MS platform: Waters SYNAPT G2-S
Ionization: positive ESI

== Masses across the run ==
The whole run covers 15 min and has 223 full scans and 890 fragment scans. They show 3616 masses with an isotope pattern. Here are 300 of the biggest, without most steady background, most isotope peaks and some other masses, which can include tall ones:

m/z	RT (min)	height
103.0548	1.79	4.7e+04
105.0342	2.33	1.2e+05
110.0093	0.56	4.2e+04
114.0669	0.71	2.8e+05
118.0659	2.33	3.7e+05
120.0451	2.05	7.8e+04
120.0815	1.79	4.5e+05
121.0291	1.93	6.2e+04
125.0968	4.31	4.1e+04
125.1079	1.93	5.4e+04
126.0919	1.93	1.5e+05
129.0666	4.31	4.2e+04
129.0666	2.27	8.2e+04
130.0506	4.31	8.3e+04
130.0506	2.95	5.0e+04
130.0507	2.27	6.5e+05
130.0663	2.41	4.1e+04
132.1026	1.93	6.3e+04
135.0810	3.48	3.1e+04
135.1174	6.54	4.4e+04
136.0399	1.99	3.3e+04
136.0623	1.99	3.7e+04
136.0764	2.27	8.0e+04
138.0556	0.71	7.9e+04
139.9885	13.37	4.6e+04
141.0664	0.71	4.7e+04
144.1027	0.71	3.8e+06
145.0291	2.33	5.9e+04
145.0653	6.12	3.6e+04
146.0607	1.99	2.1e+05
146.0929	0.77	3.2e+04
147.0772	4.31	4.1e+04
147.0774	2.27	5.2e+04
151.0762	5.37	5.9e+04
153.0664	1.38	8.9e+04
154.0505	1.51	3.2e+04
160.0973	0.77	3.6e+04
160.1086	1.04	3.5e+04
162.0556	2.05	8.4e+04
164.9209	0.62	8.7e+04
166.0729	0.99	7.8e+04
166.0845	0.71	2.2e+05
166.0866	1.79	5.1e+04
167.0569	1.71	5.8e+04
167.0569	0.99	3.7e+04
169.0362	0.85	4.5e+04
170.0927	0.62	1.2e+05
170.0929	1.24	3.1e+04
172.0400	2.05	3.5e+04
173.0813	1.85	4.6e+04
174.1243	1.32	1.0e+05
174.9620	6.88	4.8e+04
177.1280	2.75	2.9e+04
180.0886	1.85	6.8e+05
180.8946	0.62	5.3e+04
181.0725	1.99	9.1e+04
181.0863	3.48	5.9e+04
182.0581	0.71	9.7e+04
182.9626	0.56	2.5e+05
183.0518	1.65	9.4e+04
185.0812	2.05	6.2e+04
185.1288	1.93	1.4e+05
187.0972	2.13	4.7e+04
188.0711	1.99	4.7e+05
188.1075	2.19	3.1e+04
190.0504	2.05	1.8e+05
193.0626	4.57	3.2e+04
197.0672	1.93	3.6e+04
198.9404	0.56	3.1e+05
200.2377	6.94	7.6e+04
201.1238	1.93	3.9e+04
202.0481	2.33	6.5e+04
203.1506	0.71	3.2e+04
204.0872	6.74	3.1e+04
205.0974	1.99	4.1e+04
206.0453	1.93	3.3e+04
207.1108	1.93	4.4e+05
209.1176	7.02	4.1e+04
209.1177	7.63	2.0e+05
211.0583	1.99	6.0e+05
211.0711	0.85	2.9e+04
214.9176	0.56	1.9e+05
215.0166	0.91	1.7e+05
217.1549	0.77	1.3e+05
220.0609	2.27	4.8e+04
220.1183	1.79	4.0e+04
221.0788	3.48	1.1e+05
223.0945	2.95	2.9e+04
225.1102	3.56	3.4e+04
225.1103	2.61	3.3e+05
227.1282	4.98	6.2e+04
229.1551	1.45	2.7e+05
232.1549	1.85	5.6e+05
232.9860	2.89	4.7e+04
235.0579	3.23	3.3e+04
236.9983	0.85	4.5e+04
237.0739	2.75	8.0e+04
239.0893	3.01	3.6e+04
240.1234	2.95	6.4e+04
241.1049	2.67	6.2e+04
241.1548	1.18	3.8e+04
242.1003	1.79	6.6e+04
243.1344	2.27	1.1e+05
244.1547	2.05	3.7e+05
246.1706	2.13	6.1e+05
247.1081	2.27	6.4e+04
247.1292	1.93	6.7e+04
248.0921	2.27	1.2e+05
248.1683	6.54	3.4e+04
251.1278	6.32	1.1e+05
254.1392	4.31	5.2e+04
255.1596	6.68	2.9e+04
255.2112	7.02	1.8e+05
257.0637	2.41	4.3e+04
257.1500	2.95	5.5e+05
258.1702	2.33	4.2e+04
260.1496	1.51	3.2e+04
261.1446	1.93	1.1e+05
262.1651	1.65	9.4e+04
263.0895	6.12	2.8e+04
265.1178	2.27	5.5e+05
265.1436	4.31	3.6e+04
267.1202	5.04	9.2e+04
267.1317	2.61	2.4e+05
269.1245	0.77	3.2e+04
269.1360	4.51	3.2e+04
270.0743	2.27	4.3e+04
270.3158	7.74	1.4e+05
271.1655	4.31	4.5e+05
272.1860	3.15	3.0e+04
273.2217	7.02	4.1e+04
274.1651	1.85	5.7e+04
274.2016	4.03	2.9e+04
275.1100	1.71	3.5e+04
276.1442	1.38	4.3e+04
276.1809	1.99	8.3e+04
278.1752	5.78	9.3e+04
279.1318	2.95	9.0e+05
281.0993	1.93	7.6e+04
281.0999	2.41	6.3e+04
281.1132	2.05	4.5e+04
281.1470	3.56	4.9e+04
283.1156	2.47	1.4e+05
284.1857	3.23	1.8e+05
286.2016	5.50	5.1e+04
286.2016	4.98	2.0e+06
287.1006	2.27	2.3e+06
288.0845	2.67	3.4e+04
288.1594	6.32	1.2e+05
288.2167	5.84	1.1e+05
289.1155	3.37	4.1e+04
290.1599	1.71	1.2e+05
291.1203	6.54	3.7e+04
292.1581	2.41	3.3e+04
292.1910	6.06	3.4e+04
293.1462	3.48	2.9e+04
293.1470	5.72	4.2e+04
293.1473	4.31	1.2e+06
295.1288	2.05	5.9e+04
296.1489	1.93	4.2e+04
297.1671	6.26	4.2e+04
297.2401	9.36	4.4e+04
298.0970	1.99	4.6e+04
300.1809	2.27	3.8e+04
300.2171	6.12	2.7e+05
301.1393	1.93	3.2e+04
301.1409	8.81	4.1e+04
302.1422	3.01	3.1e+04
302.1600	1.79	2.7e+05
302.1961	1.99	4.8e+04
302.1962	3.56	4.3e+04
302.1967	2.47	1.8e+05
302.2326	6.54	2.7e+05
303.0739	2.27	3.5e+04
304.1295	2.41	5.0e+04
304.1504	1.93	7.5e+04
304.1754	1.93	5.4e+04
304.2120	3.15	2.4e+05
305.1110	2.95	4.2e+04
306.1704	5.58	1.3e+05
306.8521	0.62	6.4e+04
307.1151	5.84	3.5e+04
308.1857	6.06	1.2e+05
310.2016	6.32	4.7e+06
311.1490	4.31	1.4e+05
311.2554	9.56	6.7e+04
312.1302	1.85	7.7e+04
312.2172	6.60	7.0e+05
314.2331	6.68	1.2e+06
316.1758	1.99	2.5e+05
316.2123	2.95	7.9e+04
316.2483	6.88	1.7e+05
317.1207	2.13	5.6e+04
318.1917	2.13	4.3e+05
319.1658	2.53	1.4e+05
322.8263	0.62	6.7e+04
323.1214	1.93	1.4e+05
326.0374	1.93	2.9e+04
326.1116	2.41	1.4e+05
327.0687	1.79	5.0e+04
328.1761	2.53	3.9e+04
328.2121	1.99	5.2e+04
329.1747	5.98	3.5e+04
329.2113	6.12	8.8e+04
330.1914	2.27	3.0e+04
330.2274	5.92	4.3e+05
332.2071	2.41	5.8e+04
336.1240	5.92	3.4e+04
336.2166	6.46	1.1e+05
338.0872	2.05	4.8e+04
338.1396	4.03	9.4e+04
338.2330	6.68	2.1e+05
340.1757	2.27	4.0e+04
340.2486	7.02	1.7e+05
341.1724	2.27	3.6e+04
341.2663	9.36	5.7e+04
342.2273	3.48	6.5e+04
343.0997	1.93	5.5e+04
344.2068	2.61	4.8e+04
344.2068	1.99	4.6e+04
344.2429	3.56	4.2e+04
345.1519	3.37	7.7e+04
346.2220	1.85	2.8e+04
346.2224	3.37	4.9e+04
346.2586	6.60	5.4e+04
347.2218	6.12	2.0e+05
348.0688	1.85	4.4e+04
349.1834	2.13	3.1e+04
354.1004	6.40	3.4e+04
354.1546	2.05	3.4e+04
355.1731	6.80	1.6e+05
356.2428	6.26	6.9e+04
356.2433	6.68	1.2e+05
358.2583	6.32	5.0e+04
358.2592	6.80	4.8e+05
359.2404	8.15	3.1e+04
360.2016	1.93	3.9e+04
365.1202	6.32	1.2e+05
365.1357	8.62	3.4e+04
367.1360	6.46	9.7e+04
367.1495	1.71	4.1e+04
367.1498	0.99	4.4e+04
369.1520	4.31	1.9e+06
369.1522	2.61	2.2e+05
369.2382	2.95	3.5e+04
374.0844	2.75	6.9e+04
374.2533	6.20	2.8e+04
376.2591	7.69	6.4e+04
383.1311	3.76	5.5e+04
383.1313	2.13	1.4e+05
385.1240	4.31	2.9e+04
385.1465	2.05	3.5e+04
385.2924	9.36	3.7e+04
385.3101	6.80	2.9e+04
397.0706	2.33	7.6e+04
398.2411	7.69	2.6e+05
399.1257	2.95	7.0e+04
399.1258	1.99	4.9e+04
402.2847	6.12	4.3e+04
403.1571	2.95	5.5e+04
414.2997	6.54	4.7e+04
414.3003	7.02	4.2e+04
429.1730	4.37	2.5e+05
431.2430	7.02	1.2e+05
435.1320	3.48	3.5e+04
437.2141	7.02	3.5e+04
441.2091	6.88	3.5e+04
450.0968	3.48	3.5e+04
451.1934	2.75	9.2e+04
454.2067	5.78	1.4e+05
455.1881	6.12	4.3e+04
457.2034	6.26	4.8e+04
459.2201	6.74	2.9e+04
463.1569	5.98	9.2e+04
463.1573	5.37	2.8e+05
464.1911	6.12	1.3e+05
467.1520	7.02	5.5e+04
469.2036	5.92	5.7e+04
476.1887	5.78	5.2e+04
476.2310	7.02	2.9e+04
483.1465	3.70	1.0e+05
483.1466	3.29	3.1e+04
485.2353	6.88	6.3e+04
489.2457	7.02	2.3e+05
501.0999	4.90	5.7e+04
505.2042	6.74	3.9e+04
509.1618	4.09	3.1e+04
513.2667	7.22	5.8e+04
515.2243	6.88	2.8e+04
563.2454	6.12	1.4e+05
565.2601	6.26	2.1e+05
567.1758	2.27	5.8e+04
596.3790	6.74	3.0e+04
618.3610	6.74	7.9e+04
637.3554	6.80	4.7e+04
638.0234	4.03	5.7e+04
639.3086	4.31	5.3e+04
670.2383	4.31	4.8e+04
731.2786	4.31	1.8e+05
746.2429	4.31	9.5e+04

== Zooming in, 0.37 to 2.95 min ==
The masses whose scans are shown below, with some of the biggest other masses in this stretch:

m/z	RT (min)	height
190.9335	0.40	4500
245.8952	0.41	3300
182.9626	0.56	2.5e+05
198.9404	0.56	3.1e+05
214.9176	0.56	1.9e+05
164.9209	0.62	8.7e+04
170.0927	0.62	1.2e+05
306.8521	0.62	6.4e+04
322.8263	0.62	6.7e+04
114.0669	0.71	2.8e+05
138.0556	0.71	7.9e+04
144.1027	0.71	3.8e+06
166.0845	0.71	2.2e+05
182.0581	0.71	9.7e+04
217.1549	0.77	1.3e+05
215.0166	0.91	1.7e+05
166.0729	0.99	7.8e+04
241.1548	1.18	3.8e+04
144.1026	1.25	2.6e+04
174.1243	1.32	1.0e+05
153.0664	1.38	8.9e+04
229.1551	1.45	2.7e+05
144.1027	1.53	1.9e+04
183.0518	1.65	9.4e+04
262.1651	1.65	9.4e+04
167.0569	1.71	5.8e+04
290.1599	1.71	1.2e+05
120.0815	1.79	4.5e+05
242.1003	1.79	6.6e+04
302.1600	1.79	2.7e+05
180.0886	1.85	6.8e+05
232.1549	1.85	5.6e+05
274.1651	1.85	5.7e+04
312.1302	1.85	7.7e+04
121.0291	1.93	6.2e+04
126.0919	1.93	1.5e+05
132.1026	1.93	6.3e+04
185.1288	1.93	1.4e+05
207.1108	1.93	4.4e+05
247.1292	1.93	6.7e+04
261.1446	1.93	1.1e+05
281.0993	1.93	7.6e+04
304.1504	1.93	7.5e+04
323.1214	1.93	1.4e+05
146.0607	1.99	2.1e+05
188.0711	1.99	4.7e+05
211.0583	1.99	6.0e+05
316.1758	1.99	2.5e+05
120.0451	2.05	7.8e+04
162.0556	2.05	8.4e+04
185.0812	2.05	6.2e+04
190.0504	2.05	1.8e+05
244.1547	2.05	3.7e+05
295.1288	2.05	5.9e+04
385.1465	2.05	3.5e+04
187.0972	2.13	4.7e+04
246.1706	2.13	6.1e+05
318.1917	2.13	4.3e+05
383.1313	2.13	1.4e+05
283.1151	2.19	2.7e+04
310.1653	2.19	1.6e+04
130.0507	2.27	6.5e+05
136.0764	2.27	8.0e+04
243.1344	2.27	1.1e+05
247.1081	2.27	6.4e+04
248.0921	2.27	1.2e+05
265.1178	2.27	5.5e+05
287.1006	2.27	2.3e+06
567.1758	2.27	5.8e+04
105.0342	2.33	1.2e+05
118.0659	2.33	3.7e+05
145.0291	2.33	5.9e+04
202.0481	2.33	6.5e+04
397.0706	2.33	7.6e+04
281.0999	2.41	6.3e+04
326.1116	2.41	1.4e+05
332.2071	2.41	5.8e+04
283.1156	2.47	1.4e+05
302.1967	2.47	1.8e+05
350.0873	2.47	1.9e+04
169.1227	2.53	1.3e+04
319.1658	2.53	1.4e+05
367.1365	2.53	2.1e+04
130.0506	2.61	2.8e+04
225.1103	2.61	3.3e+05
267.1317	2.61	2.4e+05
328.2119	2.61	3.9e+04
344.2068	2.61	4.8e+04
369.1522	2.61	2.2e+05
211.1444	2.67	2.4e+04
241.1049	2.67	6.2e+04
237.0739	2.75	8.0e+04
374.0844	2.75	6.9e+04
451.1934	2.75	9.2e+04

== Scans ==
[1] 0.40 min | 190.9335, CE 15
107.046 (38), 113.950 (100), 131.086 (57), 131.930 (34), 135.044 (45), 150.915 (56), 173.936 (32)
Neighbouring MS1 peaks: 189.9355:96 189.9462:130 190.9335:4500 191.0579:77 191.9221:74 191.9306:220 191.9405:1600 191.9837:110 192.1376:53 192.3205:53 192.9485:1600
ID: Likely inorganic or metal-containing ion. This scan alone may not settle the call. (p = 0.78)

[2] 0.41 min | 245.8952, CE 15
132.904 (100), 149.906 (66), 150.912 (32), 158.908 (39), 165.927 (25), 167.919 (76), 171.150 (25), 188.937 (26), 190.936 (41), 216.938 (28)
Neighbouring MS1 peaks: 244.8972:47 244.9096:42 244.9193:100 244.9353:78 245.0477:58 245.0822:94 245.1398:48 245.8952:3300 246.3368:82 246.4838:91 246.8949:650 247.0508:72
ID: Likely inorganic or metal-containing ion. This scan alone may not settle the call. (p = 0.78)

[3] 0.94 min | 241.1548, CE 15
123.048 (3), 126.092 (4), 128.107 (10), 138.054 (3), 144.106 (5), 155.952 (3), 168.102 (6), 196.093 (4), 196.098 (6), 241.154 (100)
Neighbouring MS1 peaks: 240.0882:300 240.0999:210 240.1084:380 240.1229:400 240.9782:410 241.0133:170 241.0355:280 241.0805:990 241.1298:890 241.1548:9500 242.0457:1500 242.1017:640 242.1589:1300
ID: Ion formula probably C12H21N2O3+. This scan alone may not settle the call.

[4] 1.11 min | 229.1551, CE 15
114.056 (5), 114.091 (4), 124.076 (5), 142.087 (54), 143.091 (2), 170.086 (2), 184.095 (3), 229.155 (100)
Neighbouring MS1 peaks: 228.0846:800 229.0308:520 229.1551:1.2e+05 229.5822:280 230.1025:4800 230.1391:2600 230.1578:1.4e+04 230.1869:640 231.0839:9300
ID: [M]+ of C11H21N2O3; best candidate, uncertain: Tmap, CC(C(=O)N1CCCC1C(=O)[O-])[N+](C)(C)C. (p = 0.67).
Annotated peaks: 229.155 C11H21N2O3+ (precursor); 142.087 C7H12NO2+ loss of C4H9NO; 124.076 C7H10NO+; 114.091 C6H12NO+; 114.056 C5H8NO2+
Structure candidates, most likely first: Tmap, CC(C(=O)N1CCCC1C(=O)[O-])[N+](C)(C)C as [M]+ (0.67); C[N+](C)(C)CCC(=O)N1CCCC1C(=O)O as [M]+ (in silico) (0.03); other (0.30)

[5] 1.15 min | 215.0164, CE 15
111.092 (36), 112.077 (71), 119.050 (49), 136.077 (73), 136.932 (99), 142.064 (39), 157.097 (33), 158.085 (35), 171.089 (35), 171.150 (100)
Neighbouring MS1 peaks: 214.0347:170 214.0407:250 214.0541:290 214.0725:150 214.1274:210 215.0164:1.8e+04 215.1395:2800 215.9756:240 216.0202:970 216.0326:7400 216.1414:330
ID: Unassigned.

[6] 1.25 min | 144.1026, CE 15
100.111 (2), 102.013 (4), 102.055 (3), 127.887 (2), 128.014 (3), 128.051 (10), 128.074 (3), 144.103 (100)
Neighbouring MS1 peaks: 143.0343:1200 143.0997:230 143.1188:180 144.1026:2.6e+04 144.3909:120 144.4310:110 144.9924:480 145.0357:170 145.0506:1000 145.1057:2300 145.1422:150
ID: Composition C7H14NO2+; not identified further. This scan alone may not settle the call.

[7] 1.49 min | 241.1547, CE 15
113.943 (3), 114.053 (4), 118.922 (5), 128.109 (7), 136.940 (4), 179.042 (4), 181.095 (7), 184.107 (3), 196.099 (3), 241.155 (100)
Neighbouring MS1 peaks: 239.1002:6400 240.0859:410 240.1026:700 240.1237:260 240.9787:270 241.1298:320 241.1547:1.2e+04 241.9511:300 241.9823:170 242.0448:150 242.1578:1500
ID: Ion formula probably C12H21N2O3+. This scan alone may not settle the call.

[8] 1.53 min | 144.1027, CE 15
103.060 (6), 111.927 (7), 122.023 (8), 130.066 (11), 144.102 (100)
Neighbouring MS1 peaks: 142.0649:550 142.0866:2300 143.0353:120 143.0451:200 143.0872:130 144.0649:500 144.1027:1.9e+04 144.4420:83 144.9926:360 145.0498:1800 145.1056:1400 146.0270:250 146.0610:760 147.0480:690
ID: Ion formula probably C7H14NO2+.

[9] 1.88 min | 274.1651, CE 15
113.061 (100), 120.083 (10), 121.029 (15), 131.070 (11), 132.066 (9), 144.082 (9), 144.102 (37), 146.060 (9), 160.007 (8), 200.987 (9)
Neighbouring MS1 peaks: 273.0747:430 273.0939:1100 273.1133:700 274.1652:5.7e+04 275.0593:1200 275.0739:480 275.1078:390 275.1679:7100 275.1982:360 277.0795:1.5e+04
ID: Tentative formulas, best first: C13H24NO5+ 0.64. Top candidate: [M+H]+ of C13H23NO5. Assuming C13H24NO5+: peaks explained: 146.060 C9H8NO+, 144.102 C7H14NO2+, 144.082 C10H10N+, 132.066 C5H10NO3+, 131.070 C6H11O3+, 121.029 C7H5O2+, 113.061 C6H9O2+.

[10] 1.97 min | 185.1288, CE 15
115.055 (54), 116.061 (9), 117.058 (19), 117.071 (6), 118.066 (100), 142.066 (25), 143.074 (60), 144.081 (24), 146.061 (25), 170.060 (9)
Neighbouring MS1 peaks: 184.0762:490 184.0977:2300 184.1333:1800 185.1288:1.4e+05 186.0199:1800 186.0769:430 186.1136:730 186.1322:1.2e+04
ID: Ion formula probably C9H17N2O2+. Much of the strong signal is not assigned to this ion.

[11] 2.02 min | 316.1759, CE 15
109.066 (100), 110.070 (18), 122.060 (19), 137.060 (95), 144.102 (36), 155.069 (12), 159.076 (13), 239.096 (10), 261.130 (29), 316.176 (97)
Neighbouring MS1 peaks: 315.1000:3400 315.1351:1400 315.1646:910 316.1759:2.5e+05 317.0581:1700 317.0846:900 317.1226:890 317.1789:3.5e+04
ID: Tentatively the lipid CAR 8:2;O2 (C15H25NO6, [M+H]+). (p = 0.55).
Annotated peaks: 316.176 C15H26NO6+ (precursor); 155.069 C8H11O3+; 144.102 C7H14NO2+; 137.060 C8H9O2+; 122.060 C7H8NO+; 109.066 C7H9O+

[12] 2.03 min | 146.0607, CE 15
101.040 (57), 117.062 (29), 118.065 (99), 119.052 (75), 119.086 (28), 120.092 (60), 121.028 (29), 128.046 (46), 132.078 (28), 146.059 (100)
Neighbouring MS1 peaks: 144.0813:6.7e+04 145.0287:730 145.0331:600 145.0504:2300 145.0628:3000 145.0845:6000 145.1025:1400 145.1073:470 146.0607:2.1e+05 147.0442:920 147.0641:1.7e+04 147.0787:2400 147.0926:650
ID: Composition C9H8NO+; not identified further.

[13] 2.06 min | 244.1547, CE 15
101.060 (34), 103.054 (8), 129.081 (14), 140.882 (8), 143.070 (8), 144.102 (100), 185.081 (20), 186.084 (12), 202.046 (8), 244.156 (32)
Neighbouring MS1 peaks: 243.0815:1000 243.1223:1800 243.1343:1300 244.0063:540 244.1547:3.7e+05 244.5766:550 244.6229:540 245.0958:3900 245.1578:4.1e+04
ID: Ion formula probably C12H22NO4+. (p = 0.61).
Annotated peaks: 244.156 C12H22NO4+ (precursor); 185.081 C9H13O4+ loss of C3H9N; 144.102 C7H14NO2+; 143.070 C7H11O3+; 103.054 C8H7+; 101.060 C5H9O2+

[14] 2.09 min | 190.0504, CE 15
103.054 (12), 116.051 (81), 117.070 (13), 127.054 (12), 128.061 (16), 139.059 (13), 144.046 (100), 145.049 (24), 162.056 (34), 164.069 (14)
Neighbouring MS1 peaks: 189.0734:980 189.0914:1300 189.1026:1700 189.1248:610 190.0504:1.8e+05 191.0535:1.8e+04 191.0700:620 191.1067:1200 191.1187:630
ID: Likely formula C10H7NO3 ([M+H]+, ion C10H8NO3+).

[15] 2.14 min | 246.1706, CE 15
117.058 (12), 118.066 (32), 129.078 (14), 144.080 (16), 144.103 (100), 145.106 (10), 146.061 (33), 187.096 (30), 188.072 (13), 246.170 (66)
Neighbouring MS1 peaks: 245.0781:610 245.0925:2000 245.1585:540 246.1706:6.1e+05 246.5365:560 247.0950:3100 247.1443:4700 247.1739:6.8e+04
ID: Ion formula probably C12H24NO4+. This scan alone may not settle the call. (p = 0.79).
Annotated peaks: 246.170 C12H24NO4+ (precursor); 187.096 C9H15O4+ loss of C3H9N; 144.103 C7H14NO2+; 144.080 C10H10N+; 118.066 C8H8N+

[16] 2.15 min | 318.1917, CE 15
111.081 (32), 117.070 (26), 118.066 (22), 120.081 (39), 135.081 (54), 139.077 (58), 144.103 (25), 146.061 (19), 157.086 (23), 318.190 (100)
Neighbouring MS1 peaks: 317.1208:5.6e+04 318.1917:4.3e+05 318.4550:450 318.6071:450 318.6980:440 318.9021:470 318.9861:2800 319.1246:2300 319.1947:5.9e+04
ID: Likely the lipid CAR 8:1;O2 (C15H27NO6, [M+H]+). This scan alone may not settle the call. (p = 0.73).
Annotated peaks: 318.190 C15H28NO6+ (precursor); 157.086 C8H13O3+; 146.061 C9H8NO+; 144.103 C7H14NO2+; 139.077 C8H11O2+; 135.081 C9H11O+; 120.081 C8H10N+; 118.066 C8H8N+; 117.070 C9H9+; 111.081 C7H11O+

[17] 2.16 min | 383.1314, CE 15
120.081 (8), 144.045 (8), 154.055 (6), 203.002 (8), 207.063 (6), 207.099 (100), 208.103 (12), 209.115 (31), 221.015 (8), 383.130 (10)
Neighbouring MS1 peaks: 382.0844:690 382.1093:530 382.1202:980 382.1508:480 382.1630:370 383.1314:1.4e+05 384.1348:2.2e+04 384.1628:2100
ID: Mass differences fit C6H8O6 to 207.099. Small ions: 120.081 C8H10N+.

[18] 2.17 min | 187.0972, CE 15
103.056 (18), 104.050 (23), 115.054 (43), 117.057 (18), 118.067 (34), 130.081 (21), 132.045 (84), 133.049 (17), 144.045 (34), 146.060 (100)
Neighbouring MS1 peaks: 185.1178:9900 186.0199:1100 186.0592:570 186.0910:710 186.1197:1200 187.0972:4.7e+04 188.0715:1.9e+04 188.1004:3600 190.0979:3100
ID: Elutes with scan 15, which has this ion among its fragments, so it may be a piece formed before the scan. From this scan alone: Ion formula probably C9H15O4+. May be an in-source fragment. Much of the strong signal is not assigned to this ion.

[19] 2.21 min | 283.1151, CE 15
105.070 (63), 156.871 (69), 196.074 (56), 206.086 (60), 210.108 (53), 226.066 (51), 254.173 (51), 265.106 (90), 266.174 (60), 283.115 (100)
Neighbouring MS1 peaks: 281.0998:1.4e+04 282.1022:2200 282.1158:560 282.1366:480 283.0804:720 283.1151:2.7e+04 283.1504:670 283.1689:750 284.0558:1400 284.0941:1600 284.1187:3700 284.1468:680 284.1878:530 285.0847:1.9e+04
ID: Mass differences fit H2O to 265.106. Small ions: 105.070 C8H9+.

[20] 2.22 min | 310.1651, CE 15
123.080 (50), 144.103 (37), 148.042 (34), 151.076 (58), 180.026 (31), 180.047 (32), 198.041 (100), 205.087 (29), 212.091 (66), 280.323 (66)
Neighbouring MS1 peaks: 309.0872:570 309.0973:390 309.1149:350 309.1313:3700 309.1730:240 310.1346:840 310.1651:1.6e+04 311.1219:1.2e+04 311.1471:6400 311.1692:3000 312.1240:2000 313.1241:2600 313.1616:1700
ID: Composition C16H24NO5+; not identified further. This scan alone may not settle the call. Much of the strong signal is not assigned to this ion.

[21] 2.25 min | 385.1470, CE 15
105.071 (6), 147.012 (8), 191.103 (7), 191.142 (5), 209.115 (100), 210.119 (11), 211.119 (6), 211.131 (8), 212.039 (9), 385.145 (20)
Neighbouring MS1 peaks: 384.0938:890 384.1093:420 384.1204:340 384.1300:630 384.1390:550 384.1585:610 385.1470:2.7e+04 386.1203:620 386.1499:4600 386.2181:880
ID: Ion formula probably C16H26NaO9+. This scan alone may not settle the call. (p = 0.80).
Annotated peaks: 385.145 C16H26NaO9+ (precursor); 211.131 C10H20NaO3+; 209.115 C10H18NaO3+; 191.103 C10H16NaO2+; 105.071 C8H9+

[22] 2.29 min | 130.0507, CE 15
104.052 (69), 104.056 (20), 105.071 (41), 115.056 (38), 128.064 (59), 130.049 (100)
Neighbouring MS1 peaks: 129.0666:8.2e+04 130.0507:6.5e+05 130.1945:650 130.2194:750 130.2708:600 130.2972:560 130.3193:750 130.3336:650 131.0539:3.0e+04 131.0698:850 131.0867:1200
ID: Ion formula probably C5H8NO3+. This scan alone may not settle the call.

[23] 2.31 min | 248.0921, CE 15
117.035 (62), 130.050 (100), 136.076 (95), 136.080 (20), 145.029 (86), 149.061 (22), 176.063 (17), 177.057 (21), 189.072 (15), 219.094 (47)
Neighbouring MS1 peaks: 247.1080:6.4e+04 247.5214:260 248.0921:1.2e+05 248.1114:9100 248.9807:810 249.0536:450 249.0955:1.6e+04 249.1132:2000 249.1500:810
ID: Ion formula probably C13H14NO4+. (p = 0.69).
Annotated peaks: 145.029 C9H5O2+; 136.076 C8H10NO+; 130.050 C5H8NO3+; 117.035 C8H5O+

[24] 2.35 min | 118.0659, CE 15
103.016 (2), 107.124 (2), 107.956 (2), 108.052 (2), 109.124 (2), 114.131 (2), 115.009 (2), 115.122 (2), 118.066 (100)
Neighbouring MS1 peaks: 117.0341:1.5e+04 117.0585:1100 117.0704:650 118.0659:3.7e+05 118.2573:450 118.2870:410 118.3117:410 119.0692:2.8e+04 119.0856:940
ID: Ion formula probably C8H8N+. This scan alone may not settle the call.

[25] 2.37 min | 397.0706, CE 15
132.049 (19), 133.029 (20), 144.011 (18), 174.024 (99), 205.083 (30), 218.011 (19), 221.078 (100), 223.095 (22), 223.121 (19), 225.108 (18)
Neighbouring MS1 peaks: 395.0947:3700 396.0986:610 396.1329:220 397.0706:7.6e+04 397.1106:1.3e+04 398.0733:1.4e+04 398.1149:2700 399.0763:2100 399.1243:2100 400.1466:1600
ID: Tentative formulas, best first: C16H17N2O8S+ 0.23.

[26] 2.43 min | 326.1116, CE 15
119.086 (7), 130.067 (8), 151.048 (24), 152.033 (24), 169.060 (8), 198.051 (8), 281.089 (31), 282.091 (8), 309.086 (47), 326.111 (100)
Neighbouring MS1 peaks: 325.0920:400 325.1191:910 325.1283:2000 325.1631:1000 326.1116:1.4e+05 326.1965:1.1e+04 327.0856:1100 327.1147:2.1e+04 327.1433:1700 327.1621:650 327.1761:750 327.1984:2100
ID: [M+Na]+ of C15H17N3O4; best candidate, uncertain: indol-3-ylacetylglutamine, NC(=O)CCC(NC(=O)Cc1c[nH]c2ccccc12)C(=O)O. (p = 0.69).
Annotated peaks: 326.111 C15H17N3NaO4+ (precursor); 309.086 C15H14N2NaO4+ loss of NH3; 281.089 C14H14N2NaO3+ loss of CH3NO; 169.060 C7H9N2O3+; 152.033 C5H7NNaO3+; 151.048 C5H8N2NaO2+; 119.086 C9H11+
Structure candidates for C15H17N3O4 [M+Na]+, most likely first: indol-3-ylacetylglutamine, NC(=O)CCC(NC(=O)Cc1c[nH]c2ccccc12)C(=O)O (0.69); NC(=O)CCC(NC(=O)Cc1cc2ccccc2[nH]1)C(=O)O (0.04); other (0.27)

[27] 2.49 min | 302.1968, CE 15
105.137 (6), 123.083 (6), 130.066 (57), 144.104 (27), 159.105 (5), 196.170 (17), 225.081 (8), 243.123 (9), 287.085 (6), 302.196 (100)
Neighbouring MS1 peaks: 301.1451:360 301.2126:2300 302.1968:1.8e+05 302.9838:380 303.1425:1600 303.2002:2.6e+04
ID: Mass differences fit C3H9N to 243.123. Small ions: 130.066 C9H8N+.

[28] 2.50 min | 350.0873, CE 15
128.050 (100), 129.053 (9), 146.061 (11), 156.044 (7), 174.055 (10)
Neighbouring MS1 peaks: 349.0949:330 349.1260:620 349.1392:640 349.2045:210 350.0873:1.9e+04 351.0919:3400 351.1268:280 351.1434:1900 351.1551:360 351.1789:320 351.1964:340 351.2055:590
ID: Ion formula probably C16H16NO8+. (p = 0.60).
Annotated peaks: 174.055 C10H8NO2+; 156.044 C10H6NO+; 146.061 C9H8NO+; 128.050 C9H6N+

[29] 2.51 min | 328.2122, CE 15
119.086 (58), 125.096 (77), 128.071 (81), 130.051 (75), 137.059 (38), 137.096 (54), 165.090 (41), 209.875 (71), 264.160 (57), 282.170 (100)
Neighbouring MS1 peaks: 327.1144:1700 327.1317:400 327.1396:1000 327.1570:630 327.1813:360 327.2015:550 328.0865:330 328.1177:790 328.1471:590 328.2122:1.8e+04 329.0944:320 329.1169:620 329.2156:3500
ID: Ion formula probably C17H30NO5+. This spectrum alone may not be enough to confirm it. (p = 0.65).
Annotated peaks: 282.170 C15H24NO4+ loss of C2H6O; 264.160 C15H22NO3+; 165.090 C10H13O2+; 137.096 C9H13O+; 137.059 C8H9O2+; 130.051 C5H8NO3+; 128.071 C6H10NO2+; 125.096 C8H13O+; 119.086 C9H11+

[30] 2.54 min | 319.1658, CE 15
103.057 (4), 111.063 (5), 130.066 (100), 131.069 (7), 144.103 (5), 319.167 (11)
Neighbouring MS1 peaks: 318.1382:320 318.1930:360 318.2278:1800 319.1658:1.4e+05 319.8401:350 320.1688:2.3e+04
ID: [M+H]+ of C17H22N2O4; best candidate, uncertain: C[N+](C)(C)CC(CC(=O)[O-])OC(=O)Cc1c[nH]c2ccccc12. (p = 0.60).
Annotated peaks: 319.167 C17H23N2O4+ (precursor); 144.103 C7H14NO2+; 130.066 C9H8N+
Structure candidates for C17H22N2O4 [M+H]+, most likely first: C[N+](C)(C)CC(CC(=O)[O-])OC(=O)Cc1c[nH]c2ccccc12 (0.60); other (0.40)

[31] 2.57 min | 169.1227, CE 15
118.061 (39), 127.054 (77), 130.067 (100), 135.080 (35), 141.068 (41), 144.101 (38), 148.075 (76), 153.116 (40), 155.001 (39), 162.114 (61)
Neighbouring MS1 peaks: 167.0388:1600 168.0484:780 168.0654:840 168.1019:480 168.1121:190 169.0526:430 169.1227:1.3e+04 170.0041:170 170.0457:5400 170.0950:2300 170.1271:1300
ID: Ion formula probably C10H17O2+. This scan alone may not settle the call. Much of the strong signal is not assigned to this ion.

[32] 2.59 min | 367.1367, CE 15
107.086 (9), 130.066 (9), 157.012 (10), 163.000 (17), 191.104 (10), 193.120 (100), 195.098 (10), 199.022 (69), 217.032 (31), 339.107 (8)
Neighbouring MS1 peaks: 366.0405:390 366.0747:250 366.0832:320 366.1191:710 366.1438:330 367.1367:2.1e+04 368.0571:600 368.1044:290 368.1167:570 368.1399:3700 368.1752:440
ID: Ion formula probably C16H24NaO8+. (p = 0.58).
Annotated peaks: 339.107 C14H20NaO8+ loss of C2H4; 217.032 C6H10NaO7+; 199.022 C6H8NaO6+; 195.098 C9H16NaO3+; 193.120 C10H18NaO2+; 191.104 C10H16NaO2+; 163.000 C6H4NaO4+; 157.012 C4H6NaO5+; 107.086 C8H11+

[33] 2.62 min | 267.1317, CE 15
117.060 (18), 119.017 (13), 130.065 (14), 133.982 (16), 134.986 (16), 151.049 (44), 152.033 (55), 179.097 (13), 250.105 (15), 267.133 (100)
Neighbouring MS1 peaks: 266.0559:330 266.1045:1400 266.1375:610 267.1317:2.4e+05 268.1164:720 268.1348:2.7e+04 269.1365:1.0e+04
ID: Ion formula probably C11H20N2NaO4+. This scan alone may not settle the call.

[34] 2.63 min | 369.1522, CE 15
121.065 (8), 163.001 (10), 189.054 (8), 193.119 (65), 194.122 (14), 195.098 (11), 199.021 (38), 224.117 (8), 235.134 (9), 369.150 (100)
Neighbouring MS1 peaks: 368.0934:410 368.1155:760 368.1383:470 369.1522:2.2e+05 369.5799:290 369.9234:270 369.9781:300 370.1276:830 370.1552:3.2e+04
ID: Ion formula probably C16H26NaO8+. (p = 0.62).
Annotated peaks: 369.150 C16H26NaO8+ (precursor); 235.134 C14H19O3+; 199.021 C6H8NaO6+; 195.098 C9H16NaO3+; 193.119 C10H18NaO2+; 189.054 C11H9O3+; 163.001 C6H4NaO4+; 121.065 C8H9O+

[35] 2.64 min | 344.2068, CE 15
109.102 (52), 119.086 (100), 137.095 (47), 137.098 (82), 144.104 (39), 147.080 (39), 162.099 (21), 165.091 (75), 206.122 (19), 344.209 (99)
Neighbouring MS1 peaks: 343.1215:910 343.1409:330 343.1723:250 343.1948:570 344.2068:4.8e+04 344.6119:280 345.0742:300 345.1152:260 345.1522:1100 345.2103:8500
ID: Ion formula probably C17H30NO6+. This scan alone may not settle the call.

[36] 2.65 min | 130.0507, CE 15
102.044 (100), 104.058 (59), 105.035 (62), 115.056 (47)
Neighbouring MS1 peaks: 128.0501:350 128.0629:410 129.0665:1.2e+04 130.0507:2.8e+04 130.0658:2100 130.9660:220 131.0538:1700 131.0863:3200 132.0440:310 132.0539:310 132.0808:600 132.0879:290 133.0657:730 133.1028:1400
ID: Ion formula probably C5H8NO3+. This scan alone may not settle the call. Much of the strong signal is not assigned to this ion.

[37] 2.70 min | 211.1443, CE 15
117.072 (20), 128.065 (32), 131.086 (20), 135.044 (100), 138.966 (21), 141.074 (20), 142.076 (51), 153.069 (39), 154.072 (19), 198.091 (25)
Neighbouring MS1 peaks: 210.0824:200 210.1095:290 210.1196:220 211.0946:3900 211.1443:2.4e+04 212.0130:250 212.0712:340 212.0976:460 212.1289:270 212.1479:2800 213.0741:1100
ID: Ion formula probably C11H19N2O2+. Much of the strong signal is not assigned to this ion.

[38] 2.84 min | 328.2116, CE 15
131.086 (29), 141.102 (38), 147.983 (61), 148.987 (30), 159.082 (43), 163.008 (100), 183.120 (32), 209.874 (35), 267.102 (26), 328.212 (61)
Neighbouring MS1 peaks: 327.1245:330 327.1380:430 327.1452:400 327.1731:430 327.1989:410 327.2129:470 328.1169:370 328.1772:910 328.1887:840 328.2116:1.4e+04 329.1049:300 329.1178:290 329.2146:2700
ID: Small ions: 131.086 C10H11+.

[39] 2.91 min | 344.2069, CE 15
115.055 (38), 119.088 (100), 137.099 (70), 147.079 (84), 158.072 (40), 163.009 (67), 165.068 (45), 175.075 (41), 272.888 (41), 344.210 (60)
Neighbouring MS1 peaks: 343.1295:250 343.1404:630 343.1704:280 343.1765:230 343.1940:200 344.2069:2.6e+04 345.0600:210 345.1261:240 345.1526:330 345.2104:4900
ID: Small ions: 115.055 C9H7+.

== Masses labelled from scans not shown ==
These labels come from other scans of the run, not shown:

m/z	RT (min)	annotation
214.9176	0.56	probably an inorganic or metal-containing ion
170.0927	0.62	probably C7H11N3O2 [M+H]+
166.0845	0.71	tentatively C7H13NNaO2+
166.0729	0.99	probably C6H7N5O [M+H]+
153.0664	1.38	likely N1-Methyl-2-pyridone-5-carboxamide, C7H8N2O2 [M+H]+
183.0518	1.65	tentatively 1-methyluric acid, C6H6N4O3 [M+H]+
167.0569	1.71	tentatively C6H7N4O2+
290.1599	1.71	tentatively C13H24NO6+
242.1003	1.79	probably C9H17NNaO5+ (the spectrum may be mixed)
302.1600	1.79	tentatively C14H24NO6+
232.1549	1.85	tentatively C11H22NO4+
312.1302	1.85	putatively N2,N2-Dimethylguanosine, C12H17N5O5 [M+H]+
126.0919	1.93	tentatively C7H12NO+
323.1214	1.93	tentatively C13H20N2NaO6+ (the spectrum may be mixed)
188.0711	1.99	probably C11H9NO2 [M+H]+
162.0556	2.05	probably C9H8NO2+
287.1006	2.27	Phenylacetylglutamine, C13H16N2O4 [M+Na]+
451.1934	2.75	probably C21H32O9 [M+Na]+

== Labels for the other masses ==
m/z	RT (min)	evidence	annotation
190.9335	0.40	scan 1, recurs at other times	probably an inorganic or metal-containing ion (perhaps background, or a peak's tail)
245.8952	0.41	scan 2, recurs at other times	probably an inorganic or metal-containing ion (perhaps background, or a peak's tail)
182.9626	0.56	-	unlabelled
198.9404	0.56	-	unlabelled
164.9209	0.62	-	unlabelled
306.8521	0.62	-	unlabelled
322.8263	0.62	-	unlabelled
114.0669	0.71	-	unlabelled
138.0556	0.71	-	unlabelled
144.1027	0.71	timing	probably [M+H]+ of the molecule that gives 166.0845 (tentatively C7H13NO2)
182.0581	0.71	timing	probably [M+K]+ of the molecule that gives 166.0845 (tentatively C7H13NO2)
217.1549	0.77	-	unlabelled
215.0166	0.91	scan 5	unlabelled
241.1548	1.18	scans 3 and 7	tentatively C12H21N2O3+
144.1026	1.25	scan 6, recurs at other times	probably C7H14NO2+ (perhaps background, or a peak's tail)
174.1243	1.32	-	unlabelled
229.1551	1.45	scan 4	tentatively Tmap, C11H21N2O3 [M]+
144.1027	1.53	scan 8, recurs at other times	tentatively C7H14NO2+ (perhaps background, or a peak's tail)
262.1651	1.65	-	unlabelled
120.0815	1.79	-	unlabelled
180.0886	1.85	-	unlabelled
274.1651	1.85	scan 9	unlabelled
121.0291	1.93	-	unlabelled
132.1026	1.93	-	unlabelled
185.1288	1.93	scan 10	tentatively C9H17N2O2+ (the spectrum may be mixed)
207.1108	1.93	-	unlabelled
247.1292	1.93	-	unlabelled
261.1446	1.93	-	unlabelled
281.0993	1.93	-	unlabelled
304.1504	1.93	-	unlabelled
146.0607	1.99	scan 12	probably C9H8NO+
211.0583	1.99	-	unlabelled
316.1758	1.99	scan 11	tentatively CAR 8:2;O2, C15H25NO6 [M+H]+
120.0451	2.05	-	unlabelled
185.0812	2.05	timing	probably an in-source fragment of the molecule that gives 244.1547 (tentatively C12H22NO4+)
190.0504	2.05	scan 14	probably C10H7NO3 [M+H]+
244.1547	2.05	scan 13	tentatively C12H22NO4+
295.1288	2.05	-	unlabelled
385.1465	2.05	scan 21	tentatively C16H26NaO9+
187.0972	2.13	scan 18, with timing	C9H15O4+, probably an in-source fragment of the molecule that gives 246.1706 (tentatively C12H24NO4+)
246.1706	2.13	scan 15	tentatively C12H24NO4+
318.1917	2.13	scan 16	likely CAR 8:1;O2, C15H27NO6 [M+H]+
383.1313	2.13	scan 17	unlabelled
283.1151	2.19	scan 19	unlabelled
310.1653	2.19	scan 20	probably C16H24NO5+ (the spectrum may be mixed)
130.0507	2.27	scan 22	tentatively C5H8NO3+
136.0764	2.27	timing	probably an in-source fragment of the molecule that gives 248.0921 (tentatively C13H14NO4+)
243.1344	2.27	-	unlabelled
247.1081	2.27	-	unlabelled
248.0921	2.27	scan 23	tentatively C13H14NO4+
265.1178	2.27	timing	probably [M+H]+ of the molecule that gives 287.1006 (Phenylacetylglutamine)
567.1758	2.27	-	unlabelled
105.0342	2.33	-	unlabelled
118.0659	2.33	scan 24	tentatively C8H8N+
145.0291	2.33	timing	probably an in-source fragment of the molecule that gives 248.0921 (tentatively C13H14NO4+)
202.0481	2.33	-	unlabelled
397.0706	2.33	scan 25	unlabelled
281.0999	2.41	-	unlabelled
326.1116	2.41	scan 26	tentatively indol-3-ylacetylglutamine, C15H17N3O4 [M+Na]+
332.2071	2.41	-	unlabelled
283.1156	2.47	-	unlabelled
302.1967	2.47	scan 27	unlabelled
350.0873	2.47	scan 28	tentatively C16H16NO8+
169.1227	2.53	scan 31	tentatively C10H17O2+ (the spectrum may be mixed)
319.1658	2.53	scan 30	tentatively C[N+](C)(C)CC(CC(=O)[O-])OC(=O)Cc1c[nH]c2ccccc12, C17H22N2O4 [M+H]+
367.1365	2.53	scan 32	tentatively C16H24NaO8+
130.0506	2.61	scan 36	tentatively C5H8NO3+ (the spectrum may be mixed)
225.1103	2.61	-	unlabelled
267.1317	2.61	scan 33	tentatively C11H20N2NaO4+
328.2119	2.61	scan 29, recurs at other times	tentatively C17H30NO5+ (perhaps background, or a peak's tail)
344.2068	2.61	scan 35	tentatively C17H30NO6+
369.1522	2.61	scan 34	tentatively C16H26NaO8+
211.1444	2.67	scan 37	tentatively C11H19N2O2+ (the spectrum may be mixed)
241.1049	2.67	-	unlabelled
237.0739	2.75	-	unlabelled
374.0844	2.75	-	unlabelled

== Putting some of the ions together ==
- At 0.71 min, 3 masses probably come from one molecule, C7H13NO2: 166.0845 [M+Na]+, 144.1027 [M+H]+ and 182.0581 [M+K]+.
- At 2.27 min, 2 masses probably come from one molecule, Phenylacetylglutamine (C13H16N2O4): 287.1006 [M+Na]+ and 265.1178 [M+H]+.